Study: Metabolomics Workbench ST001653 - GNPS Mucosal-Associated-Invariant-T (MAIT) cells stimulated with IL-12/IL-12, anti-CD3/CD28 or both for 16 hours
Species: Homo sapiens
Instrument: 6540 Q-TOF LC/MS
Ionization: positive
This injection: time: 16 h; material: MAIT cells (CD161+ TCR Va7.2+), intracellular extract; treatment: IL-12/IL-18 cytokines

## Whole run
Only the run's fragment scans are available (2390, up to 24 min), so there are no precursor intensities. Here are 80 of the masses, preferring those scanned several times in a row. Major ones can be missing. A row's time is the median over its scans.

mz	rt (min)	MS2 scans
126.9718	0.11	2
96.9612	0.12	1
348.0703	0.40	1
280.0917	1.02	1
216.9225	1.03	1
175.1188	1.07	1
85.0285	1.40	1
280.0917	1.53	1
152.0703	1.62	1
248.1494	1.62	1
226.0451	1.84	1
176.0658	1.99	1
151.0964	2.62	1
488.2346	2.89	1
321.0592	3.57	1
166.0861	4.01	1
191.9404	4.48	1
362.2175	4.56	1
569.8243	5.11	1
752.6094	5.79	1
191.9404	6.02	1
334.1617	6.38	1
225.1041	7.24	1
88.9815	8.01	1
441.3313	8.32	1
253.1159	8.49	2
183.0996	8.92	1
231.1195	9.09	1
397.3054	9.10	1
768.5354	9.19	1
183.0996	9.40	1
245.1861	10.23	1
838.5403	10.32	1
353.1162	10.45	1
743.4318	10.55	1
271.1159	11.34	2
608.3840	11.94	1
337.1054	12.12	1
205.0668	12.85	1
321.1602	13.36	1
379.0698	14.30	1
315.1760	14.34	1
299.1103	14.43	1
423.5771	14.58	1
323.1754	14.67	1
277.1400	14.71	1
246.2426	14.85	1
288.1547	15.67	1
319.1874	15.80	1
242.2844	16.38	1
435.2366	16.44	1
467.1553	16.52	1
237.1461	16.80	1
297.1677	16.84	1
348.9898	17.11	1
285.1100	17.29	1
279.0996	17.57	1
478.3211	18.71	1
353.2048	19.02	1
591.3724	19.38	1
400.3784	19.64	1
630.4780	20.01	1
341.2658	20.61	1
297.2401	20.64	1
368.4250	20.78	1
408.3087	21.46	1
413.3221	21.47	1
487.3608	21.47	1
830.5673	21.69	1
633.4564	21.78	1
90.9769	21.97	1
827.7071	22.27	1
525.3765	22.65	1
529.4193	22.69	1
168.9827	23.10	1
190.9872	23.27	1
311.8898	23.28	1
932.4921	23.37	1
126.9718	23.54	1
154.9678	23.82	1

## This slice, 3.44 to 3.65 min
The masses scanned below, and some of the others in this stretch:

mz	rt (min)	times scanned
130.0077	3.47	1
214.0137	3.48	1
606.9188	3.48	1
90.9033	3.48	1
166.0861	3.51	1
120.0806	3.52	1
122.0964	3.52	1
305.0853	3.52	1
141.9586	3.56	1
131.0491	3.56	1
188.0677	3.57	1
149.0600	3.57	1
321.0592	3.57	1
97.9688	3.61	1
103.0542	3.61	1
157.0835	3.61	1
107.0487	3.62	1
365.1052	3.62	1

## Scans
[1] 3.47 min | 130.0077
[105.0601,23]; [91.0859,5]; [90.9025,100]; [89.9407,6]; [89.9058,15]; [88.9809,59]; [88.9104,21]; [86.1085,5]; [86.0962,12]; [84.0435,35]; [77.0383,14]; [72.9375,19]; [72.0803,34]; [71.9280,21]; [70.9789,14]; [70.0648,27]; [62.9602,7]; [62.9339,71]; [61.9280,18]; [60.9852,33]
Reads as inorganic or metal-containing ion. Confidence 0.65.

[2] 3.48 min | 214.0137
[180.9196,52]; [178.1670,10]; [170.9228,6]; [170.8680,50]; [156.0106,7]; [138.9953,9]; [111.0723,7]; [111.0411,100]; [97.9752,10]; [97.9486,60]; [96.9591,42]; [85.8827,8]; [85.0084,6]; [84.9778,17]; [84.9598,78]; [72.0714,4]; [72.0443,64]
Ion formula probably C5H10Cl2N3O2+. This scan alone may not settle the call. Much of the strong signal is not assigned to this ion.

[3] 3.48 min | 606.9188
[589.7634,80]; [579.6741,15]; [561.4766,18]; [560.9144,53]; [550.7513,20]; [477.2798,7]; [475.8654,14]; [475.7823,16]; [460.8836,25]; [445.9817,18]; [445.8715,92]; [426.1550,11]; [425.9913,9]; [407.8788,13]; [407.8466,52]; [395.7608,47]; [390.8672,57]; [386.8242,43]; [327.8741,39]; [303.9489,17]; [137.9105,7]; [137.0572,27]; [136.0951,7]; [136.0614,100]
Reads as inorganic or metal-containing ion. Confidence 0.65.

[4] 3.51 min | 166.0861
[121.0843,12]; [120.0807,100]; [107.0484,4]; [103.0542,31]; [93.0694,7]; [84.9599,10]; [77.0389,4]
[M+H]+ of Phenylalanine (C9H11NO2); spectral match. O=C(O)C(N)Cc1ccccc1.
Annotated peaks: 77.0389 = C6H5+ phenyl; 93.0694 = C7H9+ (C2H3NO2 lost); 103.0542 = C8H7+ (CH5NO2 lost); 107.0484 = C7H7O+ (C2H5NO lost); 120.0807 = C8H10N+ phenylalanine immonium

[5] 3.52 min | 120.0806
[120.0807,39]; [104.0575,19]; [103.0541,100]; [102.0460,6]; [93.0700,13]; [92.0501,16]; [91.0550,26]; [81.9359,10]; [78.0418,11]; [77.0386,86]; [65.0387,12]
Composition C8H10N+; not identified further. May be an in-source fragment. Confidence 1.00.
Annotated peaks: 65.0387 = C5H5+ (C3H5N lost); 77.0386 = C6H5+ (C2H5N lost); 91.0550 = C7H7+ (CH3N lost); 92.0501 = C6H6N+ (C2H4 lost); 93.0700 = C7H9+ (HCN lost); 103.0541 = C8H7+ (NH3 lost); 120.0807 = C8H10N+ precursor

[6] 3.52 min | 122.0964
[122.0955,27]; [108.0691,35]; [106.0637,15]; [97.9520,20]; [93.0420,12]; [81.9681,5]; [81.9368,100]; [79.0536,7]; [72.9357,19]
Composition C8H12N+; not identified further. Much of the strong signal is not assigned to this ion.

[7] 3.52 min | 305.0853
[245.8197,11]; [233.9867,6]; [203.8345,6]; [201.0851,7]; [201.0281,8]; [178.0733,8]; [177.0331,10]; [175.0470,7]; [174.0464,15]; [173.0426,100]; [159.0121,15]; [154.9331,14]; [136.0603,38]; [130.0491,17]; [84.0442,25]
Losses from the precursor: C5H8O4 to 173.0426. Low-mass fragments fit 130.0491 C5H8NO3+, 84.0442 C4H6NO+.

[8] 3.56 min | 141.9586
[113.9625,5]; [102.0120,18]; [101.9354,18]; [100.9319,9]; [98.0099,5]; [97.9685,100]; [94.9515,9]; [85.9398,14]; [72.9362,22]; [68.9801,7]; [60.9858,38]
Reads as inorganic or metal-containing ion. Confidence 0.80.

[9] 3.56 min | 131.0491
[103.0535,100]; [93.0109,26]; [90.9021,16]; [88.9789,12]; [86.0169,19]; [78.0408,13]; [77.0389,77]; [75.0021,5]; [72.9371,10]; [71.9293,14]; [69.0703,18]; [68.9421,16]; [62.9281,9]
Ion C9H7O+, likely [M+H]+ of C9H6O; structure open. Confidence 0.90.
Annotated peaks: 77.0389 = C6H5+ (C3H2O lost); 103.0535 = C8H7+ (CO lost)
Candidates, with the chance of each: Cinnamic acid, O=C(O)C=Cc1ccccc1 as [M+H-H2O]+: 0.07; 10-oxatricyclo[5.2.1.02,6]deca-1,3,6,8-tetraene, C1=Cc2c(c3ccc2o3)C1 as [M+H]+: 0.04; 3-cyclohexa-1,3-dien-5-yn-1-ylprop-2-enal, O=CC=Cc1c#cccc1 as [M+H]+: 0.03; something else: 0.86

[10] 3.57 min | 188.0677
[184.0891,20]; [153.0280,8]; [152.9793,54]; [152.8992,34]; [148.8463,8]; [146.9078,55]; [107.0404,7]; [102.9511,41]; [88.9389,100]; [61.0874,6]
Elutes with scan 4, and the two masses fit one molecule, C9H11NO2, as [M+H]+ there and [M+Na]+ here. So this ion is probably C9H11NNaO2+.

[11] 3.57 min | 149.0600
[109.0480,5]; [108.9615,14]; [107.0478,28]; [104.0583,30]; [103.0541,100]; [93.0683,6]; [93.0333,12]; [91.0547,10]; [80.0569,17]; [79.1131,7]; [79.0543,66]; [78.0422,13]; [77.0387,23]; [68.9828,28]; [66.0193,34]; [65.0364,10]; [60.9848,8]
Ion C9H9O2+, likely [M+H]+ of C9H8O2; structure open. Confidence 0.91.
Annotated peaks: 77.0387 = C6H5+ (C3H4O2 lost); 79.0543 = C6H7+ (C3H2O2 lost); 91.0547 = C7H7+ (C2H2O2 lost); 93.0333 = C6H5O+ (C3H4O lost); 103.0541 = C8H7+ (CH2O2 lost)

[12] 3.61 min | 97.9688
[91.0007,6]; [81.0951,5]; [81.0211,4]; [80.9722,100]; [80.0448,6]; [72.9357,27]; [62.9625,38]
Reads as inorganic or metal-containing ion. This scan alone may not settle the call. Confidence 0.78.

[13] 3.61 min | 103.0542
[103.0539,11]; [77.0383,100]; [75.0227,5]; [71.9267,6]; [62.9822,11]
Composition C8H7+; not identified further. Confidence 0.98.
Annotated peaks: 77.0383 = C6H5+ (C2H2 lost); 103.0539 = C8H7+ precursor

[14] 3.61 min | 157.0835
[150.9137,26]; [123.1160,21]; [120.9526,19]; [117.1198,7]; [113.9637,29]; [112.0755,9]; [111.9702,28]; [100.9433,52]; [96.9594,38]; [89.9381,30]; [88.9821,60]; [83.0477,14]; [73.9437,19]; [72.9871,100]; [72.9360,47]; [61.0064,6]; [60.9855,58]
Reads as inorganic or metal-containing ion. This scan alone may not settle the call. Confidence 0.76.

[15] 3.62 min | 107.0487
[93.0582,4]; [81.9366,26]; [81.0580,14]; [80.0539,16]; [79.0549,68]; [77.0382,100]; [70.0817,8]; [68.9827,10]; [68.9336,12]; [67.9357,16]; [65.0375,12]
Ion formula probably C7H7O+. This scan alone may not settle the call. Confidence 0.88.
Annotated peaks: 77.0382 = C6H5+ (CH2O lost); 79.0549 = C6H7+ (CO lost)

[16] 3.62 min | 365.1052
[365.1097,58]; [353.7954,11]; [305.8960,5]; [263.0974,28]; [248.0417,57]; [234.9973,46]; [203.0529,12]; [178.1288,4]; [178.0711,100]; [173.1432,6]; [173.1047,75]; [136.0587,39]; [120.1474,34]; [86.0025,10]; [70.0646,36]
Losses from the precursor: C6H10O5 to 203.0529. Low-mass fragments fit 70.0646 C4H8N+.

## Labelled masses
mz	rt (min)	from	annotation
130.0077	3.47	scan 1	probably an inorganic or metal-containing ion
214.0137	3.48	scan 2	tentatively C5H10Cl2N3O2+ (the spectrum may be mixed)
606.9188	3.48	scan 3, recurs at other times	probably an inorganic or metal-containing ion (perhaps background, or a peak's tail)
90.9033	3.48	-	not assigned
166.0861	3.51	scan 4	putatively Phenylalanine, C9H11NO2 [M+H]+
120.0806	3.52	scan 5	C8H10N+
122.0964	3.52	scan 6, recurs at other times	probably C8H12N+ (the spectrum may be mixed) (perhaps background, or a peak's tail)
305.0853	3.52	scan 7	not assigned
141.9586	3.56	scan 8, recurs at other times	probably an inorganic or metal-containing ion (perhaps background, or a peak's tail)
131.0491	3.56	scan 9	probably C9H6O [M+H]+
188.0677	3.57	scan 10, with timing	probably [M+Na]+ of the molecule that gives 166.0861 (putatively Phenylalanine)
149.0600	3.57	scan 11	probably C9H8O2 [M+H]+
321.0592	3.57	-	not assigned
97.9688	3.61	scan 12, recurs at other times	probably an inorganic or metal-containing ion (perhaps background, or a peak's tail)
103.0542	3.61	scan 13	C8H7+
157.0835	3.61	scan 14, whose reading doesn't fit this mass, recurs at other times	not assigned (perhaps background, or a peak's tail)
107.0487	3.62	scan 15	tentatively C7H7O+
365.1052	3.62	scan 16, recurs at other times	not assigned (perhaps background, or a peak's tail)

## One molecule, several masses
- At 3.51 min, 2 masses probably come from one molecule, putatively Phenylalanine (C9H11NO2): 166.0861 [M+H]+ and 188.0677 [M+Na]+.